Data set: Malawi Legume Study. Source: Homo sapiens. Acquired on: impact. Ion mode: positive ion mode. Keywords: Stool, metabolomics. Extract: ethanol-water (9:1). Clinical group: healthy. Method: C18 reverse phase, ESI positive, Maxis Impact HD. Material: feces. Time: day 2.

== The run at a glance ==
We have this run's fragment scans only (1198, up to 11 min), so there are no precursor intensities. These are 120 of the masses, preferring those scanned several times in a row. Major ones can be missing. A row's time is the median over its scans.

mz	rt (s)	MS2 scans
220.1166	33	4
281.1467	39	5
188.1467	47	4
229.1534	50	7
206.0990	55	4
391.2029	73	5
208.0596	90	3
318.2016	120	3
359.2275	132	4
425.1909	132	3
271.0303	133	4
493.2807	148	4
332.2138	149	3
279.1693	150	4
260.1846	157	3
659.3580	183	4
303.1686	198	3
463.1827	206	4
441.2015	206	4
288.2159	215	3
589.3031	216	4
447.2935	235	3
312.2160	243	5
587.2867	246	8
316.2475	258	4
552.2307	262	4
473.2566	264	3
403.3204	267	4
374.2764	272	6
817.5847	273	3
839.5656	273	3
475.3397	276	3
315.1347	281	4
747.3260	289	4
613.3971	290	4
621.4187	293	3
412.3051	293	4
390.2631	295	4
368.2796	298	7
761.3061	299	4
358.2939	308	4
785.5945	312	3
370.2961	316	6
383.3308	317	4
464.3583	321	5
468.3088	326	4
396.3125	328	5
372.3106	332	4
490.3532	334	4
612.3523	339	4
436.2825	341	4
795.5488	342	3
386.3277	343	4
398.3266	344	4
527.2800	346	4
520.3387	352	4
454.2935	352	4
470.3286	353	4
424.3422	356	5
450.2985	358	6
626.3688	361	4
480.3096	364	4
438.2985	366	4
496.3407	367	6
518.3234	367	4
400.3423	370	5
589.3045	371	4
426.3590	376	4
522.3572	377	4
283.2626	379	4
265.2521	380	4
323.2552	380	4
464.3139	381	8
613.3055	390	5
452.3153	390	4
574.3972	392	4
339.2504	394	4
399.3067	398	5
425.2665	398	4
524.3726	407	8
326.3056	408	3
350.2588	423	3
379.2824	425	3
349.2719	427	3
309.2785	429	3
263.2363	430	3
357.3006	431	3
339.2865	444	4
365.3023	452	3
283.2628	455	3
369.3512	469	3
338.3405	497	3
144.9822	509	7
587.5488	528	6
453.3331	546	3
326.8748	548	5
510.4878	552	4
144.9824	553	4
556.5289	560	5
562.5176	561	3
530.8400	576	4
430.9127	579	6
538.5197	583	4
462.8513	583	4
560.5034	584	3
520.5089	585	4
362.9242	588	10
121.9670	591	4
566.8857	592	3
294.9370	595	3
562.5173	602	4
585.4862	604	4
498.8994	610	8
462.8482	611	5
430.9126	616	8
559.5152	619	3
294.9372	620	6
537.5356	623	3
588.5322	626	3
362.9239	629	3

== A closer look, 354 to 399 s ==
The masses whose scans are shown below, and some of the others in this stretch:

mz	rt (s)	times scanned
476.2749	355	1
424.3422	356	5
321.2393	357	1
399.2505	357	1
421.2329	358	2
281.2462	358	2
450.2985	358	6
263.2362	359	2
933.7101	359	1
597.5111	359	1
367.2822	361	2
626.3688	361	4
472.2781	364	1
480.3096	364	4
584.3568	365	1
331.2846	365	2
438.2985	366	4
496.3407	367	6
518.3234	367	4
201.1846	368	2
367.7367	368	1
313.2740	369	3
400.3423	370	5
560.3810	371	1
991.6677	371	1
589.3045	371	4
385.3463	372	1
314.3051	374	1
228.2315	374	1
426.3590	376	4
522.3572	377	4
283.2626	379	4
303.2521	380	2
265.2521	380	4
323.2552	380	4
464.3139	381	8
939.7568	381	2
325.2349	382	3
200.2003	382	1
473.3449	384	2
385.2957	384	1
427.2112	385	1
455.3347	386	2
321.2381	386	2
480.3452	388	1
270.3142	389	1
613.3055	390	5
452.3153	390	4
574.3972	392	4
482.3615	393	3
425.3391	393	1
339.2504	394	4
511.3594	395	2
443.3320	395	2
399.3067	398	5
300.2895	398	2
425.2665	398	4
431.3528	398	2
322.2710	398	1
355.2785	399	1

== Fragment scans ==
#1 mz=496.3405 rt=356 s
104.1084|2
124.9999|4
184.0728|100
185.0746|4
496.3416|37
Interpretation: lysophosphatidylcholine; LPC 16:0; C24H50NO7P; [M+H]+.
Peaks:
- m/z 124.9999 C2H6O4P+
- m/z 184.0728 C5H15NO4P+
- m/z 496.3416 C24H51NO7P+ precursor

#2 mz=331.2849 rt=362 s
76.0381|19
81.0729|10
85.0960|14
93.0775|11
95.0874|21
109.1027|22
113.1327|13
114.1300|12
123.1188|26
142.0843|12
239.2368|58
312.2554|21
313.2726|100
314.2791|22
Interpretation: Tentatively the lipid MG 16:0 (C19H38O4, [M+H]+). Confidence 0.56.
Peaks:
- m/z 95.0874 C7H11+
- m/z 109.1027 C8H13+
- m/z 113.1327 C8H17+
- m/z 123.1188 C9H15+
- m/z 239.2368 C16H31O+ loss of C3H8O3
- m/z 313.2726 C19H37O3+ loss of H2O

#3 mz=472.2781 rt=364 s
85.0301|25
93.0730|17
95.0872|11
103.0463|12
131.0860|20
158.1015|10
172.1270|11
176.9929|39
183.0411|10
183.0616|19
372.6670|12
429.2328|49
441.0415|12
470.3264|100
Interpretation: Tentative composition C22H44NNaO6P+. Another ion of the same compound would help confirm this.

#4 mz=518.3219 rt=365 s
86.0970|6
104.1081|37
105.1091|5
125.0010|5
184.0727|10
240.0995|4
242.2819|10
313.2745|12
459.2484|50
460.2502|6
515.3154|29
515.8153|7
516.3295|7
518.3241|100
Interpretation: Comes out with scan 1, and together they fit one molecule, C24H50NO7P, as [M+H]+ there and [M+Na]+ here. Tentatively the lipid LPC 16:0 (C24H50NO7P, [M+Na]+). Confidence 0.63.
Peaks:
- m/z 86.0970 C5H12N+
- m/z 104.1081 C5H14NO+
- m/z 313.2745 C19H37O3+
- m/z 459.2484 C21H41NaO7P+ loss of C3H9N
- m/z 518.3241 C24H50NNaO7P+ precursor

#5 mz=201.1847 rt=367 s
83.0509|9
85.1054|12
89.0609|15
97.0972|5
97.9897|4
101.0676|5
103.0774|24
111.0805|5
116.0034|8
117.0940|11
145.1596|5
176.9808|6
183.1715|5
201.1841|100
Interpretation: Composition C12H25O2+; not identified further.

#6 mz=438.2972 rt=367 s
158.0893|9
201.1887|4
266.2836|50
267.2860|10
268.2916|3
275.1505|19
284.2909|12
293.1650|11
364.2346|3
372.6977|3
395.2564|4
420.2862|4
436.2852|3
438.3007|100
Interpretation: Tentatively the lipid LPE O-16:1 (C21H44NO6P, [M+H]+).

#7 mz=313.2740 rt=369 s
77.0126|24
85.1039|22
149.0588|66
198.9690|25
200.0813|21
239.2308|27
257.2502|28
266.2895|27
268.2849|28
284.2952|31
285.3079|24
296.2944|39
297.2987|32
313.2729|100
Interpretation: Tentative composition C19H37O3+. This scan alone may not settle the call. Some main peaks are unassigned, so the spectrum may be mixed.

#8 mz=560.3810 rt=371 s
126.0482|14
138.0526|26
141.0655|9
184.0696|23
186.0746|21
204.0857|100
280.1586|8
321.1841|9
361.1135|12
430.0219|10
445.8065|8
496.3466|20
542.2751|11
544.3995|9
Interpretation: Tentative composition C29H54NO9+. Confidence 0.68.
Peaks:
- m/z 186.0746 C8H12NO4+
- m/z 204.0857 C8H14NO5+
- m/z 496.3466 C24H50NO9+ loss of C5H4

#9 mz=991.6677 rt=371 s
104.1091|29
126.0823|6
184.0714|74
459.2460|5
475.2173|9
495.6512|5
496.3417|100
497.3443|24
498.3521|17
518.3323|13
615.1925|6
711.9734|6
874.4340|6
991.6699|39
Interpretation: This mass peaks at the same time as that of scan 1, and the two masses fit one molecule, C24H50NO7P, as [M+H]+ there and [2M+H]+ here. That would make the ion C48H101N2O14P2+.

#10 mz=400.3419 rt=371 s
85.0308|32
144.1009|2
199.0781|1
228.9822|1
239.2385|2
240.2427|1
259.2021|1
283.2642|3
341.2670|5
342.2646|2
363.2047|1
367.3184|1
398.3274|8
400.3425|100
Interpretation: Composition C23H46NO4+; not identified further.

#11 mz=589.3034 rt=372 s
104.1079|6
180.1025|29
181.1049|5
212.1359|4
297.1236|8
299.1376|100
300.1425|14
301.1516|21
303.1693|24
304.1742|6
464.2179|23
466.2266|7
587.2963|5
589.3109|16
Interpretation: [M+H]+ of C33H40N4O6; a weak lead is C=CC1=C(C)C(Cc2[nH]c(Cc3[nH]c(C=C4NC(=O)C(C)=C4CC)c(C)c3CCC(=O)O)c(CCC(=O)O)c2C)NC1=O or something close to it. Confidence 0.51. Likely class: Tetrapyrroles and derivatives.
Peaks:
- m/z 104.1079 C5H14NO+
- m/z 180.1025 C10H14NO2+
- m/z 297.1236 C17H17N2O3+
- m/z 301.1516 C12H21N4O5+
- m/z 464.2179 C26H30N3O5+

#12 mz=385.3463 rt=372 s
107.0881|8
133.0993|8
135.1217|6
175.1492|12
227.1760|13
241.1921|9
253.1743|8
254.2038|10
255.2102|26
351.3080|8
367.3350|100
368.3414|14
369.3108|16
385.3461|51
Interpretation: Likely formula C27H44O ([M+H]+, ion C27H45O+). Confidence 0.90. Likely class: Steroids and steroid derivatives.
Peaks:
- m/z 175.1492 C13H19+
- m/z 255.2102 C19H27+
- m/z 351.3080 C26H39+
- m/z 367.3350 C27H43+ loss of H2O
- m/z 385.3461 C27H45O+ precursor
Candidates, with the chance of each:
- Vitamin D3, C=C1CCC(O)CC1=CC=C1CCCC2(C)C1CCC2C(C)CCCC(C)C as [M+H]+, p=7%
- CC(C)CCCC(C)C1CCC2C3CC4OC45CC(O)CCC5(C)C3CCC12C as [M+H-H2O]+, p=5%
- C=C1CC(=CC=C2CCCC3(C)C2CCC3C(C)CCCC(C)C)CC(O)C1 as [M+H]+, p=4%
- other, p=84%

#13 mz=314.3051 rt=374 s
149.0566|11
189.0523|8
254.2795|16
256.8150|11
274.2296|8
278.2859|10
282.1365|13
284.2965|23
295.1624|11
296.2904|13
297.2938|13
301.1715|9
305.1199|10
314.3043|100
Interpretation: Composition C19H40NO2+; not identified further.

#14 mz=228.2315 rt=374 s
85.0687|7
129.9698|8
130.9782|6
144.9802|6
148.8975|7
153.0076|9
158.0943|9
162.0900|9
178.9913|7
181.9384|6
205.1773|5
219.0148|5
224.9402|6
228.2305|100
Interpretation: Tentative composition C14H30NO+. This scan alone may not settle the call.

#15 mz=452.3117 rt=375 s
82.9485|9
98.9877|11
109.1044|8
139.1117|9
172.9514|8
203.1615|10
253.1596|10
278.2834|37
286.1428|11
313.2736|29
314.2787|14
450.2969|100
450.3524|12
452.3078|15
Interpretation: Tentative composition C22H47NO6P+. This scan alone may not settle the call.

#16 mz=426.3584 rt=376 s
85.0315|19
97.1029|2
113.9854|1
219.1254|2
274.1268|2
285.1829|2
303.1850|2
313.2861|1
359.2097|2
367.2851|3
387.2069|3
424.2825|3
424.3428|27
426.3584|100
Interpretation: Tentative composition C25H48NO4+.

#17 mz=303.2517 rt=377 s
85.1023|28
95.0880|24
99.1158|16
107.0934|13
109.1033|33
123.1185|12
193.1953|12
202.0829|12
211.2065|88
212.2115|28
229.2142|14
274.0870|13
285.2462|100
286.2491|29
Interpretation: Composition C17H35O4+; not identified further. This scan alone may not settle the call.

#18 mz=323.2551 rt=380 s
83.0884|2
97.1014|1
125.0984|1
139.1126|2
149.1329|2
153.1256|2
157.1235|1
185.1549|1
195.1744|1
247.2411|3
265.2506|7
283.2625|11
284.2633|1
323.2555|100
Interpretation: Tentative composition C18H36NaO3+. Confidence 0.85.
Peaks:
- m/z 97.1014 C7H13+
- m/z 139.1126 C9H15O+
- m/z 149.1329 C11H17+
- m/z 153.1256 C8H18NaO+
- m/z 157.1235 C9H17O2+
- m/z 185.1549 C11H21O2+
- m/z 283.2625 C18H35O2+ loss of HNaO
- m/z 323.2555 C18H36NaO3+ precursor

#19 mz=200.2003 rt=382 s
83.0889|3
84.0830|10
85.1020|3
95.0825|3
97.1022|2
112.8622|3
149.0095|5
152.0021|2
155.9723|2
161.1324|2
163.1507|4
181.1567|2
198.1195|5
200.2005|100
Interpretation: Composition C12H26NO+; not identified further. This scan alone may not settle the call.

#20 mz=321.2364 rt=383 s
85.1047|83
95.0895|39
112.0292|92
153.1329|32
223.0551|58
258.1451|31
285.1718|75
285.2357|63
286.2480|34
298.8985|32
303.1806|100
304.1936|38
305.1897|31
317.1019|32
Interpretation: Tentative composition C18H34NaO3+. This scan alone may not settle the call. Some main peaks are unassigned, so the spectrum may be mixed.

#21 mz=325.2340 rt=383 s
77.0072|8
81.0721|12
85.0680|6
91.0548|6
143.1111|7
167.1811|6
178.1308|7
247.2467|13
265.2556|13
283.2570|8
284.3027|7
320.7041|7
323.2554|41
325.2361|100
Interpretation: Composition C17H34NaO4+; not identified further. Another ion of the same compound would help confirm this.

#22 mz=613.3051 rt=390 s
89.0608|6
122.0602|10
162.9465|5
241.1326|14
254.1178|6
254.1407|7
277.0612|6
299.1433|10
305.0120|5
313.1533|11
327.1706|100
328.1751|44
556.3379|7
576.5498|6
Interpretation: Likely formula C35H40N4O6 ([M+H]+, ion C35H41N4O6+). Confidence 0.72. Likely class: Tetrapyrroles and derivatives. This scan alone may not settle the call.
Peaks:
- m/z 122.0602 C7H8NO+
- m/z 254.1178 C16H16NO2+
- m/z 254.1407 C13H20NO4+
- m/z 277.0612 C16H9N2O3+
- m/z 299.1433 C22H19O+
- m/z 327.1706 C19H23N2O3+
Candidates for C35H40N4O6 [M+H]+, with the chance of each:
- C=CC1=C(C)C(=C(C)c2[nH]c(C(C)c3[nH]c(C=C4NC(=O)C(C)=C4C=C)c(C)c3CCC(=O)O)c(CCC(=O)O)c2C)NC1=O, p=12%
- other, p=88%

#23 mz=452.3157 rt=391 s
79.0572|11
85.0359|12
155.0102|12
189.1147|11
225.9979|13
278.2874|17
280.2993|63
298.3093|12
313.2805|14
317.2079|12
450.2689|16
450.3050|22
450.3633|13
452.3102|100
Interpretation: Tentative composition C22H47NO6P+. This scan alone may not settle the call.

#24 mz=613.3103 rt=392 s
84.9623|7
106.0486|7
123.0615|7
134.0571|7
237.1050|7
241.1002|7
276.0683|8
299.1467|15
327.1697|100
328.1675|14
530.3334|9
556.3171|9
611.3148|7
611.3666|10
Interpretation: Low-mass fragments fit 106.0486 C3H8NO3+. Formula: undetermined. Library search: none.

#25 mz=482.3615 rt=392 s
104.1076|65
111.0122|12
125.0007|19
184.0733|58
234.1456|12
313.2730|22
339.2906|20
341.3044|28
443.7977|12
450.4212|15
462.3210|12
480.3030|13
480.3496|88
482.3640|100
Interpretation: Composition C24H53NO6P+; not identified further. This scan alone may not settle the call.

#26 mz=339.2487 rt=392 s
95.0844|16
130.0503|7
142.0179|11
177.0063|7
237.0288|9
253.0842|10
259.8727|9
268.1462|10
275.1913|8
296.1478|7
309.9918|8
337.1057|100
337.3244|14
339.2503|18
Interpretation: Tentative composition C20H35O4+. This scan alone may not settle the call. Some main peaks are unassigned, so the spectrum may be mixed.

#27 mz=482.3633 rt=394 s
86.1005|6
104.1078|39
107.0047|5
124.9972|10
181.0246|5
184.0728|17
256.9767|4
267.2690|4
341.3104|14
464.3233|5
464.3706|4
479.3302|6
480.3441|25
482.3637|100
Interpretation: Composition C24H53NO6P+; not identified further. This scan alone may not settle the call.

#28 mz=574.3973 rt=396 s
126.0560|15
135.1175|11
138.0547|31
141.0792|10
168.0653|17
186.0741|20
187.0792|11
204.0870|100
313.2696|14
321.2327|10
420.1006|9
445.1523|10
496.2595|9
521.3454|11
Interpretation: Tentative composition C30H56NO9+. This scan alone may not settle the call. Confidence 0.79.
Peaks:
- m/z 126.0560 C6H8NO2+
- m/z 135.1175 C10H15+
- m/z 138.0547 C7H8NO2+
- m/z 168.0653 C8H10NO3+
- m/z 204.0870 C8H14NO5+
- m/z 521.3454 C30H49O7+ loss of 2 H2O + NH3
Candidates for C30H55NO9 [M+H]+, with the chance of each:
- CCCCCCCCC=CCCCCCCCC(=O)OCC(C)(O)COC1OC(CO)C(O)C(O)C1NC(C)=O, p=13%
- other, p=87%

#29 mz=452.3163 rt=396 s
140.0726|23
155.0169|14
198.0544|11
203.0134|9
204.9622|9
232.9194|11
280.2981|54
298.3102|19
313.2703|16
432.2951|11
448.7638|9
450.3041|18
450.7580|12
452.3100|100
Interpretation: Tentative composition C22H47NO6P+. This scan alone may not settle the call.

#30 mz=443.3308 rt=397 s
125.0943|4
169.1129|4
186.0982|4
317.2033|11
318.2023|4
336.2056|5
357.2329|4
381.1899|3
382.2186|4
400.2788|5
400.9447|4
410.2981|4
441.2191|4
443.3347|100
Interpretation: Tentative composition C23H48NaO6+. Another ion of the same compound would help confirm this.

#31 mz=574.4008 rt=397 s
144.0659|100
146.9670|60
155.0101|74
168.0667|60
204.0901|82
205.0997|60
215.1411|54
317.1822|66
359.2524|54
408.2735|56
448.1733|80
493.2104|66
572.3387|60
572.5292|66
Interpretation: Tentative composition C30H56NO9+. This scan alone may not settle the call. Some main peaks are unassigned, so the spectrum may be mixed.

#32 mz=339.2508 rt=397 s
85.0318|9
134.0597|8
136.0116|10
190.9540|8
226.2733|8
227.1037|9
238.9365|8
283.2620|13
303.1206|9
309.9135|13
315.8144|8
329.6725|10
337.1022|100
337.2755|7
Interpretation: Tentative composition C20H35O4+. This scan alone may not settle the call. Some main peaks are unassigned, so the spectrum may be mixed.

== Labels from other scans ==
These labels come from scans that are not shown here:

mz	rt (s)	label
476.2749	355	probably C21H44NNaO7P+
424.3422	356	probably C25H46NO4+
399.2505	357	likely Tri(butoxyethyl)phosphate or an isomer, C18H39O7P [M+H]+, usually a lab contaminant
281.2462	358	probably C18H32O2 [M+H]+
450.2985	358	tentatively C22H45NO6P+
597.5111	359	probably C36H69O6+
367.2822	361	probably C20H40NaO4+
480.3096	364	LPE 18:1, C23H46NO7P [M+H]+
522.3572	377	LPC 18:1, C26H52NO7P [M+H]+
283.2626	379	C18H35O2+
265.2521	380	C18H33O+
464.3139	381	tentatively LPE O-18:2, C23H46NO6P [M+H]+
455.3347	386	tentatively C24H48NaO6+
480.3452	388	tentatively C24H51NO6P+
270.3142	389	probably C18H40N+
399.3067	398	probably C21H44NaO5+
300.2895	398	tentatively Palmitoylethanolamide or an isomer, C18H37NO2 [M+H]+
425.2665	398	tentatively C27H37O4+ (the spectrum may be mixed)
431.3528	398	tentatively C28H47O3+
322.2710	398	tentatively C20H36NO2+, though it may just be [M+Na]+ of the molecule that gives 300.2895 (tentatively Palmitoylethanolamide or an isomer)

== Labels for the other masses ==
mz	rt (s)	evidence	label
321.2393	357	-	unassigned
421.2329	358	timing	probably [M+Na]+ of the molecule that gives 399.2505 (likely Tri(butoxyethyl)phosphate or an isomer), usually a lab contaminant
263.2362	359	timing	probably [M+H-H2O]+ of the molecule that gives 281.2462 (C18H32O2)
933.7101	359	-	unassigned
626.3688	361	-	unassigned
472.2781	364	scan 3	tentatively C22H44NNaO6P+
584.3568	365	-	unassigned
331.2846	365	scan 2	tentatively MG 16:0, C19H38O4 [M+H]+
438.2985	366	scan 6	tentatively LPE O-16:1, C21H44NO6P [M+H]+
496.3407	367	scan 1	LPC 16:0, C24H50NO7P [M+H]+
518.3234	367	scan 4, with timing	probably [M+Na]+ of the molecule that gives 496.3407 (LPC 16:0)
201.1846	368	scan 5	probably C12H25O2+
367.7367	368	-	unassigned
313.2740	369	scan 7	tentatively C19H37O3+ (the spectrum may be mixed)
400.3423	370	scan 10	probably C23H46NO4+
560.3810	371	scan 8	tentatively C29H54NO9+
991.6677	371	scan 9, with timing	probably [2M+H]+ of the molecule that gives 496.3407 (LPC 16:0)
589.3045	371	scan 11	tentatively C=CC1=C(C)C(Cc2[nH]c(Cc3[nH]c(C=C4NC(=O)C(C)=C4CC)c(C)c3CCC(=O)O)c(CCC(=O)O)c2C)NC1=O or an isomer, C33H40N4O6 [M+H]+
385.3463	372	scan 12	probably C27H44O [M+H]+
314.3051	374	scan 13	probably C19H40NO2+
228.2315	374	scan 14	tentatively C14H30NO+
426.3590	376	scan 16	tentatively C25H48NO4+
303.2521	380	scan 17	probably C17H35O4+
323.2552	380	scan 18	tentatively C18H36NaO3+
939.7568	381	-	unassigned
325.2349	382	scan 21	probably C17H34NaO4+
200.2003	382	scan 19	probably C12H26NO+
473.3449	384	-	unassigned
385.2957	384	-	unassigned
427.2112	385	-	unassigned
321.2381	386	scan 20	tentatively C18H34NaO3+ (the spectrum may be mixed)
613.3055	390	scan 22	probably C35H40N4O6 [M+H]+
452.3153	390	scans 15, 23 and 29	tentatively C22H47NO6P+
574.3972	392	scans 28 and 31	tentatively C30H56NO9+
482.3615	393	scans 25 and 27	probably C24H53NO6P+
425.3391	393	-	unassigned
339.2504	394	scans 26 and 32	tentatively C20H35O4+ (the spectrum may be mixed)
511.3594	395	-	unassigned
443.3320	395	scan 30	tentatively C23H48NaO6+
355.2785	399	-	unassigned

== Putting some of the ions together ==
- At 357 s, 2 masses probably come from one molecule, likely Tri(butoxyethyl)phosphate or an isomer (C18H39O7P), usually a lab contaminant: 399.2505 [M+H]+ and 421.2329 [M+Na]+.
- At 358 s, 2 masses probably come from one molecule, C18H32O2: 281.2462 [M+H]+ and 263.2362 [M+H-H2O]+.
- At 367 s, 3 masses probably come from one molecule, LPC 16:0 (C24H50NO7P): 496.3407 [M+H]+, 518.3234 [M+Na]+ and 991.6677 [2M+H]+.